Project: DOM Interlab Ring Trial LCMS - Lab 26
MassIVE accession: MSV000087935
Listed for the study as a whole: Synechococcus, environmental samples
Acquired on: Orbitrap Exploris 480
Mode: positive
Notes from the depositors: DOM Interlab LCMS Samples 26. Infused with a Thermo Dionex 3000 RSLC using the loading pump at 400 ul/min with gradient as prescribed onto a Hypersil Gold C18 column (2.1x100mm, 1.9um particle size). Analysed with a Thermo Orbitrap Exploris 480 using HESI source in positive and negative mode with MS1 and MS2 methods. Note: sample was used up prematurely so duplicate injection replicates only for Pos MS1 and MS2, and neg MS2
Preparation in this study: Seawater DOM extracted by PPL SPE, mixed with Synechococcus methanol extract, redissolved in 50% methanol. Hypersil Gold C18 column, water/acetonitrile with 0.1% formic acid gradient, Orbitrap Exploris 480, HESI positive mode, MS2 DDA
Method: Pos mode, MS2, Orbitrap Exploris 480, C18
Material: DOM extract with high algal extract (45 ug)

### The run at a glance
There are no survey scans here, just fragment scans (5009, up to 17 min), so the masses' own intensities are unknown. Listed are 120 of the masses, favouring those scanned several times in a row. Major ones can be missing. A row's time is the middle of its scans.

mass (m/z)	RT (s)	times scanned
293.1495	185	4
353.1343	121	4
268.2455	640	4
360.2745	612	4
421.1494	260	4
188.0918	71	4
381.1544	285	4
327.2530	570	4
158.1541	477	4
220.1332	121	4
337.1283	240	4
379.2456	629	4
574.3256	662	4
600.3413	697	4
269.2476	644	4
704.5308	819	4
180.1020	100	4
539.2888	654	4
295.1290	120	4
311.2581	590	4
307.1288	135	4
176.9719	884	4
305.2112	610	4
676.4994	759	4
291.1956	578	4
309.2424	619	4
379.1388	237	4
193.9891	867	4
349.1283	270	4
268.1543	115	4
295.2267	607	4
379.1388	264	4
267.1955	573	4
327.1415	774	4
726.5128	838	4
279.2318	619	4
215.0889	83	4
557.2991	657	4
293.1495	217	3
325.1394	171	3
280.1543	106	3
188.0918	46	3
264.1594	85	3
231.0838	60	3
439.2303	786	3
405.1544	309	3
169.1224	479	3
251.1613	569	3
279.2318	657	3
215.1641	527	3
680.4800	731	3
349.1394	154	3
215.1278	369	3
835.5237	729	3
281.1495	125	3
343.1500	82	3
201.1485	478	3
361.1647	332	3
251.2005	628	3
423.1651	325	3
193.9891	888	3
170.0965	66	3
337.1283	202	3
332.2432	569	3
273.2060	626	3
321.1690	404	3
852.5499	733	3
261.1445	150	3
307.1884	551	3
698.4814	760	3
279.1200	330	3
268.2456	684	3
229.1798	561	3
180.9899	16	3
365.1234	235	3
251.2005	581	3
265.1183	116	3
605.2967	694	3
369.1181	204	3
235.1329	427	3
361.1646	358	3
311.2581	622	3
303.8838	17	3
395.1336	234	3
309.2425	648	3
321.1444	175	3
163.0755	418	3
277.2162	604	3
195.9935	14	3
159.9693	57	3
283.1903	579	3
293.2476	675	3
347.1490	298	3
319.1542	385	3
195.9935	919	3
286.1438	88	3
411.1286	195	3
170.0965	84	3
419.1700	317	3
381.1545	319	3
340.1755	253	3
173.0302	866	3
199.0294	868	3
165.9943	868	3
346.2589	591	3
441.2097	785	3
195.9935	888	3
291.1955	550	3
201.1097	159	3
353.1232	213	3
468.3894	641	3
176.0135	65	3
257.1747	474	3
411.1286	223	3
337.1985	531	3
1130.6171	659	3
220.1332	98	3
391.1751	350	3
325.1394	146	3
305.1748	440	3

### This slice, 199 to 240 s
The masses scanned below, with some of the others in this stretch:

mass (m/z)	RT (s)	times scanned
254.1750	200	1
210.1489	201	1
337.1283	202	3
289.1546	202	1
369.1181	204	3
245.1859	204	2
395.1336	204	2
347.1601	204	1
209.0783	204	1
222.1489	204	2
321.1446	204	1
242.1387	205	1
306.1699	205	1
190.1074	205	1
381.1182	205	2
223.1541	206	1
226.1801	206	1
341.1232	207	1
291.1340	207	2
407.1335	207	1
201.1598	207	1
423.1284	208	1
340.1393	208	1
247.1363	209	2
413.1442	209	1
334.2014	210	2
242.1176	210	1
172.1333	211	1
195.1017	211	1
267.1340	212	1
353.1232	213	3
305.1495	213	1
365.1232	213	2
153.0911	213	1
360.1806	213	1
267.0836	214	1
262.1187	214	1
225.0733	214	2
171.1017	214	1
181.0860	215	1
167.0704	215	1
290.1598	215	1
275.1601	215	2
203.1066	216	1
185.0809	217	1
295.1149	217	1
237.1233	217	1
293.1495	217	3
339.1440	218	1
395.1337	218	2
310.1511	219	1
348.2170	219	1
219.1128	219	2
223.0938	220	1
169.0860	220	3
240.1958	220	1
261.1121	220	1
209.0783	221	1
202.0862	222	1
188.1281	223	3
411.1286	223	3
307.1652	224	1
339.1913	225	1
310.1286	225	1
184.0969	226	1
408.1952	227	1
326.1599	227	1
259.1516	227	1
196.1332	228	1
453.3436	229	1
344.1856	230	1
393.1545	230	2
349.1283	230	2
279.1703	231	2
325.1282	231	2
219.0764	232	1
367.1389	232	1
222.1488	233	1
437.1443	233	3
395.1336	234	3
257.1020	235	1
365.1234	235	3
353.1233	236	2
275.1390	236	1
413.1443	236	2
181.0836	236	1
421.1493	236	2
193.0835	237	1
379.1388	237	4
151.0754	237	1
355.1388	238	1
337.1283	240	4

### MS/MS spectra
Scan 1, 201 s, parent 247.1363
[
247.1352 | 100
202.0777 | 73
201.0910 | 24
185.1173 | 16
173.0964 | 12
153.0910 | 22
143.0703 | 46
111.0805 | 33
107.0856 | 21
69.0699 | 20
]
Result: Small ions: 143.0703 C7H11O3+, 111.0805 C7H11O+, 69.0699 C5H9+. No confident formula. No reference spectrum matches.

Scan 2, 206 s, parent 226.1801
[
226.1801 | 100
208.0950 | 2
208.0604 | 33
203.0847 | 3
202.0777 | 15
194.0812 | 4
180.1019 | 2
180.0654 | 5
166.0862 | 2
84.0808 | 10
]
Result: Tentative composition C13H24NO2+. The call may need more than this one scan.

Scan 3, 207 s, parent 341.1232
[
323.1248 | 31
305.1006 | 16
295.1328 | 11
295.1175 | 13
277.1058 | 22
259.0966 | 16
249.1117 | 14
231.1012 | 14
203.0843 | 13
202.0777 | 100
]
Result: Tentative composition C16H21O8+.

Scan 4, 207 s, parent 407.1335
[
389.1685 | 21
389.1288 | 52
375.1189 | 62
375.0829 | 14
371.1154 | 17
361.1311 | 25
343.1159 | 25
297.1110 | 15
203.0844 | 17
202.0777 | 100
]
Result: No confident formula. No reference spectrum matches.

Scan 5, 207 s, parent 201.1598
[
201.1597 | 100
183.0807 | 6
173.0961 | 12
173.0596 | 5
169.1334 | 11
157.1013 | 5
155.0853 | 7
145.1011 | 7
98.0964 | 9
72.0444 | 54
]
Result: Tentative composition C10H21N2O2+. The call may need more than this one scan.
Annotated peaks:
- 201.1597 C10H21N2O2+ precursor
- 169.1334 C9H17N2O+ loss of CH4O
- 98.0964 C6H12N+
- 72.0444 C3H6NO+

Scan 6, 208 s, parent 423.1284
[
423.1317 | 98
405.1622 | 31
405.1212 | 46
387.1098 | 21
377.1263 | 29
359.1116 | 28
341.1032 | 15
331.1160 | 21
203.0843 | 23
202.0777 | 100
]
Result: Neutral losses: CH2O2 + H2O to 359.1116. No confident formula. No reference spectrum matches.

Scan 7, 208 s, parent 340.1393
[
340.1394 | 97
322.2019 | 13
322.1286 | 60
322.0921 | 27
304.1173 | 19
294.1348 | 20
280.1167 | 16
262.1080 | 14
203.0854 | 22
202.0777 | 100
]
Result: Tentative composition C16H22NO7+.

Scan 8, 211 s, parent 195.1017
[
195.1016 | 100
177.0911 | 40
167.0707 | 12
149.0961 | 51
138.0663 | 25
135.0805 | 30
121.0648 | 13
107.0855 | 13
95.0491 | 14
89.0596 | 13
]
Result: Composition C11H15O3+; not identified further.
Annotated peaks:
- 195.1016 C11H15O3+ precursor
- 177.0911 C11H13O2+ loss of H2O
- 167.0707 C9H11O3+ loss of C2H4
- 149.0961 C10H13O+ loss of CH2O2
- 135.0805 C9H11O+ loss of C2H4O2
- 121.0648 C8H9O+ loss of C3H6O2
- 107.0855 C8H11+ loss of C3H4O3
- 95.0491 C6H7O+

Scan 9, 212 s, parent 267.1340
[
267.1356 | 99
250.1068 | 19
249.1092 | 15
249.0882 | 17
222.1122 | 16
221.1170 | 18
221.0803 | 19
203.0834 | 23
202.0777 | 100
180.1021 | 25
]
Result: Composition C13H19N2O4+; not identified further. This scan alone may not settle the call.

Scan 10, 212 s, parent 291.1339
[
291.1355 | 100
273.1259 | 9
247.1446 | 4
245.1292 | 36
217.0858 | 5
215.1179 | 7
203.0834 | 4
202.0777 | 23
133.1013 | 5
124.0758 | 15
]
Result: Composition C15H19N2O4+; not identified further.
Annotated peaks:
- 291.1355 C15H19N2O4+ precursor
- 247.1446 C14H19N2O2+ loss of CO2
- 245.1292 C14H17N2O2+ loss of CH2O2
- 217.0858 C13H13O3+ loss of C2H6N2O
- 215.1179 C13H15N2O+ loss of C2H4O3
- 133.1013 C10H13+
- 124.0758 C7H10NO+

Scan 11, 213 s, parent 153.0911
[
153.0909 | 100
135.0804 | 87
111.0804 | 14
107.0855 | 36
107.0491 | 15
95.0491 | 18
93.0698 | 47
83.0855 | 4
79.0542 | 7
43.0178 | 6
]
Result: Composition C9H13O2+; not identified further. Possibly formed in the source.
Annotated peaks:
- 153.0909 C9H13O2+ precursor
- 135.0804 C9H11O+ loss of H2O
- 111.0804 C7H11O+ loss of C2H2O
- 107.0855 C8H11+ loss of CH2O2
- 107.0491 C7H7O+ loss of C2H6O
- 95.0491 C6H7O+ loss of C3H6O
- 93.0698 C7H9+ loss of C2H4O2
- 83.0855 C6H11+ loss of C3H2O2
- 79.0542 C6H7+ loss of C3H6O2
- 43.0178 C2H3O+

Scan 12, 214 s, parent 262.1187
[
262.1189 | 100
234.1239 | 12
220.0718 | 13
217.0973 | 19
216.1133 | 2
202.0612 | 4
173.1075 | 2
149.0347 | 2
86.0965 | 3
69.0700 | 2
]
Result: C13H15N3O3, seen as [M+H]+. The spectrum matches Imazapyr, CC(C)C1(C)N=C(c2ncccc2C(=O)O)NC1=O (MSI level 2).
Annotated peaks:
- 262.1189 C13H16N3O3+ precursor
- 234.1239 C12H16N3O2+ loss of CO
- 220.0718 C10H10N3O3+ loss of C3H6
- 217.0973 C12H13N2O2+ loss of CH3NO
- 216.1133 C12H14N3O+ loss of CH2O2
- 202.0612 C10H8N3O2+ loss of C3H8O
- 173.1075 C11H13N2+ loss of C2H3NO3
- 149.0347 C7H5N2O2+
- 86.0965 C5H12N+
- 69.0700 C5H9+

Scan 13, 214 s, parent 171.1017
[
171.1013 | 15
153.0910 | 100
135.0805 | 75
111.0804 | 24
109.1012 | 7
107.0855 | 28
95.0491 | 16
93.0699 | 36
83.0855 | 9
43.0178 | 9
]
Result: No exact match. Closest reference: Loliolide, CC1(C)CC(O)CC2(C)OC(=O)C=C12 ([M+H]+ 197.1172), shifted by -26.0157 (-C2H2). So [M+H]+ of C9H14O3. Treat the relationship as a lead only.
Annotated peaks:
- 171.1013 C9H15O3+ precursor
- 153.0910 C9H13O2+ loss of H2O
- 135.0805 C9H11O+ loss of 2 H2O
- 111.0804 C7H11O+ loss of C2H4O2
- 109.1012 C8H13+ loss of CH2O3
- 107.0855 C8H11+ loss of CH2O2 + H2O
- 95.0491 C6H7O+ loss of C3H8O2
- 93.0699 C7H9+ loss of C2H6O3
- 83.0855 C6H11+ loss of C3H4O3

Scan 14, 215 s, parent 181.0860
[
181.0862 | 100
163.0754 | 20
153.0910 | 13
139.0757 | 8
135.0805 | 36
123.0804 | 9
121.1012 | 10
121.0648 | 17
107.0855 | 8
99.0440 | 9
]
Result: Composition C10H13O3+; not identified further.
Annotated peaks:
- 181.0862 C10H13O3+ precursor
- 163.0754 C10H11O2+ loss of H2O
- 153.0910 C9H13O2+ loss of CO
- 139.0757 C8H11O2+ loss of C2H2O
- 135.0805 C9H11O+ loss of CH2O2
- 121.0648 C8H9O+ loss of C2H4O2
- 107.0855 C8H11+ loss of C2H2O3
- 99.0440 C5H7O2+ loss of C5H6O

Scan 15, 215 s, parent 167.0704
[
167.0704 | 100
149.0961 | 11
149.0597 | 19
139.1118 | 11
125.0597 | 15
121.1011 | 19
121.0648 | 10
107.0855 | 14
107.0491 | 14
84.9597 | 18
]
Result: C9H11O3+; most likely C9H10O3 as [M+H]+. No structure assigned.
Annotated peaks:
- 167.0704 C9H11O3+ precursor
- 149.0597 C9H9O2+ loss of H2O
- 125.0597 C7H9O2+ loss of C2H2O
- 121.0648 C8H9O+ loss of CH2O2
- 107.0491 C7H7O+ loss of C2H4O2
Candidates for C9H10O3 [M+H]+, with the chance of each:
- 6% 3-phenyllactic acid, O=C(O)C(O)Cc1ccccc1
- 4% 3-[5-(hydroxymethyl)furan-2-yl]-2-methylprop-2-enal, CC(C=O)=Cc1ccc(CO)o1
- 90% something else

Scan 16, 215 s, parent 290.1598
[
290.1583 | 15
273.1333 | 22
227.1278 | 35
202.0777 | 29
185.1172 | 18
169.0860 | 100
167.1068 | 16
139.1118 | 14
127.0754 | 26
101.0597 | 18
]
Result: Composition C13H24NO6+; not identified further.
Annotated peaks:
- 290.1583 C13H24NO6+ precursor
- 273.1333 C13H21O6+ loss of NH3
- 227.1278 C12H19O4+ loss of CH5NO2
- 185.1172 C10H17O3+
- 169.0860 C9H13O3+
- 167.1068 C10H15O2+
- 139.1118 C9H15O+
- 127.0754 C7H11O2+
- 101.0597 C5H9O2+

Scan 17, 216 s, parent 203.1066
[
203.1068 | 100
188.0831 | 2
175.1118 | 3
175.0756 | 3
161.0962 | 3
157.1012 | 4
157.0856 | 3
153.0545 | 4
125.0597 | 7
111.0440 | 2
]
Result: Composition C13H15O2+; not identified further.
Annotated peaks:
- 203.1068 C13H15O2+ precursor
- 188.0831 C12H12O2+•
- 175.1118 C12H15O+ loss of CO
- 175.0756 C11H11O2+ loss of C2H4
- 161.0962 C11H13O+ loss of C2H2O
- 157.1012 C12H13+ loss of CH2O2
- 125.0597 C7H9O2+ loss of C6H6
- 111.0440 C6H7O2+ loss of C7H8

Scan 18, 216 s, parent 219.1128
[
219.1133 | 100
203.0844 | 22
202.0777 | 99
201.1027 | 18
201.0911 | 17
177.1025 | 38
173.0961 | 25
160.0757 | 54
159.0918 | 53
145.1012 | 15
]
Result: C12H15N2O2+; most likely C12H14N2O2 as [M+H]+. No structure assigned.
Annotated peaks:
- 219.1133 C12H15N2O2+ precursor
- 201.1027 C12H13N2O+ loss of H2O
- 177.1025 C10H13N2O+ loss of C2H2O
- 160.0757 C10H10NO+ loss of C2H5NO
- 159.0918 C10H11N2+ loss of C2H4O2
- 145.1012 C11H13+ loss of CH2N2O2

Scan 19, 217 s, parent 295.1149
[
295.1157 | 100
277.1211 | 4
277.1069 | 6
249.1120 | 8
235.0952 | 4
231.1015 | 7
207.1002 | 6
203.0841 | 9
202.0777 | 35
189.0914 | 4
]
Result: Tentative composition C13H20NaO6+. Another ion of the same compound would help confirm this.

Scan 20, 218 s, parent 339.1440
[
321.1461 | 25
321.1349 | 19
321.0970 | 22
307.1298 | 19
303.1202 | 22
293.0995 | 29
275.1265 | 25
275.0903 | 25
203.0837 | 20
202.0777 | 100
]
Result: C17H23O7+; most likely C17H22O7 as [M+H]+. No structure assigned.

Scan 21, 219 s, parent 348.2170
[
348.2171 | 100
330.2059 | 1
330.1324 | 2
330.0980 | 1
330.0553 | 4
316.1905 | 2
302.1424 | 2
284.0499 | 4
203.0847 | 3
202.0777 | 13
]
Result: Neutral losses: CH4O to 316.1905. No confident formula. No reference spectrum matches.

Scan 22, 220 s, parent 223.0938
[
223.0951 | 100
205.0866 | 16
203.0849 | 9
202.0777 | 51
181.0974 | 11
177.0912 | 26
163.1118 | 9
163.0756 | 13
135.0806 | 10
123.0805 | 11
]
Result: C10H16NaO4+; most likely C10H16O4 as [M+Na]+. No structure assigned.

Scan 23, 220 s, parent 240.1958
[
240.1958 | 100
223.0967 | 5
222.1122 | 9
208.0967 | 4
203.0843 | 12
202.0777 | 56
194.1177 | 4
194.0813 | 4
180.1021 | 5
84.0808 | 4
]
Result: Tentative composition C14H26NO2+. The call may need more than this one scan.

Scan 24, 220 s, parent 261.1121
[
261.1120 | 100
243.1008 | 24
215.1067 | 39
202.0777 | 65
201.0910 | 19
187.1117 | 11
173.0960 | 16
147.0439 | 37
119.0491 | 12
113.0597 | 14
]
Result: Composition C15H17O4+; not identified further.
Annotated peaks:
- 261.1120 C15H17O4+ precursor
- 243.1008 C15H15O3+ loss of H2O
- 215.1067 C14H15O2+ loss of CH2O2
- 201.0910 C13H13O2+ loss of C2H4O2
- 187.1117 C13H15O+ loss of C2H2O3
- 173.0960 C12H13O+ loss of C3H4O3
- 147.0439 C9H7O2+
- 119.0491 C8H7O+
- 113.0597 C6H9O2+

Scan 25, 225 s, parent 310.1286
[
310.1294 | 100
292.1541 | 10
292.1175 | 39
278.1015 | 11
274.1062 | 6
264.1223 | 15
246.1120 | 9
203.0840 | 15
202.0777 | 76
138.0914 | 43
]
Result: C15H20NO6+; most likely C15H19NO6 as [M+H]+. No structure assigned.
Annotated peaks:
- 310.1294 C15H20NO6+ precursor
- 292.1175 C15H18NO5+ loss of H2O
- 278.1015 C14H16NO5+ loss of CH4O
- 264.1223 C14H18NO4+ loss of CH2O2
- 246.1120 C14H16NO3+ loss of CH2O2 + H2O
- 138.0914 C8H12NO+

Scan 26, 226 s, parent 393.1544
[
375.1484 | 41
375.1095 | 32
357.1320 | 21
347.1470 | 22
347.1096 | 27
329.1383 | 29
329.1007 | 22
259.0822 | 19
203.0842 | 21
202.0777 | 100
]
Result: Neutral losses: CH2O2 + H2O to 329.1383. No confident formula. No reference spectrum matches.

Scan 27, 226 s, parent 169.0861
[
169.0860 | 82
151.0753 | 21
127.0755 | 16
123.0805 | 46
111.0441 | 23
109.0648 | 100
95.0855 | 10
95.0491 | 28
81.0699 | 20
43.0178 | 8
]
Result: C9H13O3+; most likely C9H12O3 as [M+H]+. No structure assigned.
Annotated peaks:
- 169.0860 C9H13O3+ precursor
- 151.0753 C9H11O2+ loss of H2O
- 127.0755 C7H11O2+ loss of C2H2O
- 111.0441 C6H7O2+ loss of C3H6O
- 109.0648 C7H9O+ loss of C2H4O2
- 95.0855 C7H11+ loss of C2H2O3
- 95.0491 C6H7O+ loss of C3H6O2
- 81.0699 C6H9+ loss of C3H4O3
- 43.0178 C2H3O+
Candidates for C9H12O3 [M+H]+, with the chance of each:
- 27% 3-methyl-2-(3-oxobutyl)-2H-furan-5-one, CC(=O)CCC1OC(=O)C=C1C
- 14% 3,5-dimethyl-5-(2-oxopropyl)furan-2-one, CC(=O)CC1(C)C=C(C)C(=O)O1
- 5% CC(=O)CCC1=C(C)COC1=O (in silico)
- 54% something else

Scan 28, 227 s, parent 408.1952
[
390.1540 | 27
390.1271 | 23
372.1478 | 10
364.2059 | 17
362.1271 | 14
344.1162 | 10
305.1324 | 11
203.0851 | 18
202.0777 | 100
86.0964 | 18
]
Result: Neutral losses: CO2 to 364.2059. Small ions: 86.0964 C5H12N+. Possible markers: 86.0964 (leucine or isoleucine immonium). Ranked ion formulas (unconfirmed): C20H30N3O4S+, score 0.19; C28H26NO2+, score 0.10. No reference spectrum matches.

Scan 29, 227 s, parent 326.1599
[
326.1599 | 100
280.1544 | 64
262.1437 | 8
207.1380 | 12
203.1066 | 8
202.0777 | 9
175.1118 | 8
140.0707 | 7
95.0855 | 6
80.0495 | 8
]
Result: Level 3: related to the [M+H]+ ion of 3-Pyrrolidineacetic acid, 2-carboxy-4-[(1Z,3E,5R)-5-carboxy-1-methyl-1,3-hexadien-1-yl]-, (2S,3S,4S)-, CC(=CC=CC(C)C(=O)O)C1CNC(C(=O)O)C1CC(=O)O, with +CH2 (+14.0157 Da). Ion C16H24NO6+, neutral C16H23NO6. Most simply one more CH2 (methylated form or homolog), position undetermined. The link is tentative.
Annotated peaks:
- 326.1599 C16H24NO6+ precursor
- 280.1544 C15H22NO4+ loss of CH2O2
- 262.1437 C15H20NO3+ loss of CH2O2 + H2O
- 207.1380 C13H19O2+
- 203.1066 C13H15O2+
- 175.1118 C12H15O+
- 140.0707 C7H10NO2+
- 95.0855 C7H11+
- 80.0495 C5H6N+

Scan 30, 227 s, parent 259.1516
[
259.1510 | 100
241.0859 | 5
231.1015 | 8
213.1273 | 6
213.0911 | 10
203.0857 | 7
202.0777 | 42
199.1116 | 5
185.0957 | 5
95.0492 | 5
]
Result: Composition C11H24NaO5+; not identified further. Another ion of the same compound would help confirm this.

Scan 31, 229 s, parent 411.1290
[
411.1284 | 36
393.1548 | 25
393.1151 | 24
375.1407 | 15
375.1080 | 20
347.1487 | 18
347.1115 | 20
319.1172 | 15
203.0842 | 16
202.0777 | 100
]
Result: Tentative composition C19H23O10+.
Annotated peaks:
- 411.1284 C19H23O10+ precursor
- 375.1080 C19H19O8+ loss of 2 H2O
- 347.1115 C18H19O7+ loss of CH2O2 + H2O
- 319.1172 C17H19O6+ loss of C2H4O4

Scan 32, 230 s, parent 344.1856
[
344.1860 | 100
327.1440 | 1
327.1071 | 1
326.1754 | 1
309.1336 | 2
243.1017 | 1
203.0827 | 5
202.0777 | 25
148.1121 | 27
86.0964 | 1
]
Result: Tentative composition C20H26NO4+.

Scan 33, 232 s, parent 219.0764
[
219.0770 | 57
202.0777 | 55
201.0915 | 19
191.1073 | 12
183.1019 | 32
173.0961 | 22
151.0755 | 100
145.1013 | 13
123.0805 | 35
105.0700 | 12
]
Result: Tentative composition C11H11N2O3+.

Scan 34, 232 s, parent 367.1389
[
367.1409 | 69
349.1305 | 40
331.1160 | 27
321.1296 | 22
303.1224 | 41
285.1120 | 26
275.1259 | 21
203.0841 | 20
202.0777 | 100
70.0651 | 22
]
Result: Neutral losses: CH2O2 + H2O to 303.1224. Small ions: 70.0651 C4H8N+. Possible markers: 70.0651 (proline immonium). No confident formula. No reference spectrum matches.

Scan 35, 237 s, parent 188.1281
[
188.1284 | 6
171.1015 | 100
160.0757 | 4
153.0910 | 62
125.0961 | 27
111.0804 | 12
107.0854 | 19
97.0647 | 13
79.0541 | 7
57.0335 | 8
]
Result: Level 3: related to the [M+NH4]+ ion of gamma-Octanolactone, CCCCC1CCC(=O)O1, with +CO (+27.9949 Da). Formula C9H14O3, [M+NH4]+. The formula is firmer than the structure.
Annotated peaks:
- 188.1284 C9H18NO3+ precursor
- 171.1015 C9H15O3+ loss of NH3
- 153.0910 C9H13O2+ loss of H2O + NH3
- 125.0961 C8H13O+ loss of CH5NO2
- 111.0804 C7H11O+ loss of C2H7NO2
- 107.0854 C8H11+
- 97.0647 C6H9O+ loss of C3H9NO2
- 79.0541 C6H7+

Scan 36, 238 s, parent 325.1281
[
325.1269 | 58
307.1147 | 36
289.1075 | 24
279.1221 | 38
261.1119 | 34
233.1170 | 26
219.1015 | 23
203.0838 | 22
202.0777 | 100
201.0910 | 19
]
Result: C16H21O7+; most likely C16H20O7 as [M+H]+. No structure assigned.
Annotated peaks:
- 325.1269 C16H21O7+ precursor
- 289.1075 C16H17O5+ loss of 2 H2O
- 279.1221 C15H19O5+ loss of CH2O2
- 261.1119 C15H17O4+ loss of CH2O2 + H2O
- 233.1170 C14H17O3+ loss of C2H4O4
- 219.1015 C13H15O3+
- 201.0910 C13H13O2+

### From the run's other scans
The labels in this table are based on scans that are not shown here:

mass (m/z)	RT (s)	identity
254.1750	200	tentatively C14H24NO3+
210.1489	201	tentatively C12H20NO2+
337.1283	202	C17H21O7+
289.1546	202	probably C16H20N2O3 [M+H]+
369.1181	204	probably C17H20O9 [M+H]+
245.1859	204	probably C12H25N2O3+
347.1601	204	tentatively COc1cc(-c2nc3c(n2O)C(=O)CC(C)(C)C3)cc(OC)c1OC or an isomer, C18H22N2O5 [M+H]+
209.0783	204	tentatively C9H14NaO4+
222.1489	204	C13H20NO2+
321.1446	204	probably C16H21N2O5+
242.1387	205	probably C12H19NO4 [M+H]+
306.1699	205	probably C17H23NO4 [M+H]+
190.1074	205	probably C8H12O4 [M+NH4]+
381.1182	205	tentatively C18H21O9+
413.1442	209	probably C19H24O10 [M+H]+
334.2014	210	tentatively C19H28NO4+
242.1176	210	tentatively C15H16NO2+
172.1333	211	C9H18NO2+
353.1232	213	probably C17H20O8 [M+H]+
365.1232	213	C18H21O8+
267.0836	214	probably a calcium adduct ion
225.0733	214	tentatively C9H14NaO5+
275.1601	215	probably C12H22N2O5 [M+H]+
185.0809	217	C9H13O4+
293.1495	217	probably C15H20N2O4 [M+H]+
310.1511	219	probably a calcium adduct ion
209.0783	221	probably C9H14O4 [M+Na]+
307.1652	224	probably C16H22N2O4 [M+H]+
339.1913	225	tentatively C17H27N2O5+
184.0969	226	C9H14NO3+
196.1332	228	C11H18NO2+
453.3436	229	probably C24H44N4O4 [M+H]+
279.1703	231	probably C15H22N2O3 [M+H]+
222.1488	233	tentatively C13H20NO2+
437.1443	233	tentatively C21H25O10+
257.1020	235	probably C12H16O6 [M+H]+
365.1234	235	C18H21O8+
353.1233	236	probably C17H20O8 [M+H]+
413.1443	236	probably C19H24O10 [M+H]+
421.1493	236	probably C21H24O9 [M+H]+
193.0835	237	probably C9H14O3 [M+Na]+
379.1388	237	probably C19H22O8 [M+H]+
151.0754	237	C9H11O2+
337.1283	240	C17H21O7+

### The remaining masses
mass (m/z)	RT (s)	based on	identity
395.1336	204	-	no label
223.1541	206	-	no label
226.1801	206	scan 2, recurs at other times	tentatively C13H24NO2+ (perhaps background, or a peak's tail)
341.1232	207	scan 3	tentatively C16H21O8+
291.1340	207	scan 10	C15H19N2O4+
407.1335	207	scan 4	no label
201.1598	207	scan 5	tentatively C10H21N2O2+
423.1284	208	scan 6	no label
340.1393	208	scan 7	tentatively C16H22NO7+
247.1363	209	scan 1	no label
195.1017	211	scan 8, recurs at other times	C11H15O3+ (perhaps background, or a peak's tail)
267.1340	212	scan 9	probably C13H19N2O4+
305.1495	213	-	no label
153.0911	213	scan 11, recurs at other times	C9H13O2+ (perhaps background, or a peak's tail)
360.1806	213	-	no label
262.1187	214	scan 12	putatively Imazapyr, C13H15N3O3 [M+H]+
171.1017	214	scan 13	probably C9H14O3 [M+H]+
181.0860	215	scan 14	C10H13O3+
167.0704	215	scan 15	probably C9H10O3 [M+H]+
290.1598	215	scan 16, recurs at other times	C13H24NO6+ (perhaps background, or a peak's tail)
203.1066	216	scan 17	C13H15O2+
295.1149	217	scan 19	tentatively C13H20NaO6+
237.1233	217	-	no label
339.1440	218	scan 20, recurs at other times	probably C17H22O7 [M+H]+ (perhaps background, or a peak's tail)
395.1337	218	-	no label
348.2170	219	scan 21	no label
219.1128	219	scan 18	probably C12H14N2O2 [M+H]+
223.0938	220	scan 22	probably C10H16O4 [M+Na]+
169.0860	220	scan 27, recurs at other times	probably C9H12O3 [M+H]+ (perhaps background, or a peak's tail)
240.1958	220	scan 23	tentatively C14H26NO2+
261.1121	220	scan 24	C15H17O4+
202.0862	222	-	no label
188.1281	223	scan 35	probably C9H14O3 [M+NH4]+
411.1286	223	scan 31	tentatively C19H23O10+
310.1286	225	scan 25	probably C15H19NO6 [M+H]+
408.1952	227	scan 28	no label
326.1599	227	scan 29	probably C16H23NO6 [M+H]+
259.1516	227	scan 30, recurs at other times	probably C11H24NaO5+ (perhaps background, or a peak's tail)
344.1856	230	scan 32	tentatively C20H26NO4+
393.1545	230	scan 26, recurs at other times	no label (perhaps background, or a peak's tail)
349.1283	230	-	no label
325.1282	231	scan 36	probably C16H20O7 [M+H]+
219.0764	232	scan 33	tentatively C11H11N2O3+
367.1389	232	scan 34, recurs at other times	no label (perhaps background, or a peak's tail)
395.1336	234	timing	probably [M+H-H2O]+ of the molecule that gives 413.1443 (C19H24O10)
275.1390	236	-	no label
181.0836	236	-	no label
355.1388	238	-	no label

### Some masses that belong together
- At 236 s, 2 masses probably come from one molecule, C19H24O10: 413.1443 [M+H]+ and 395.1336 [M+H-H2O]+.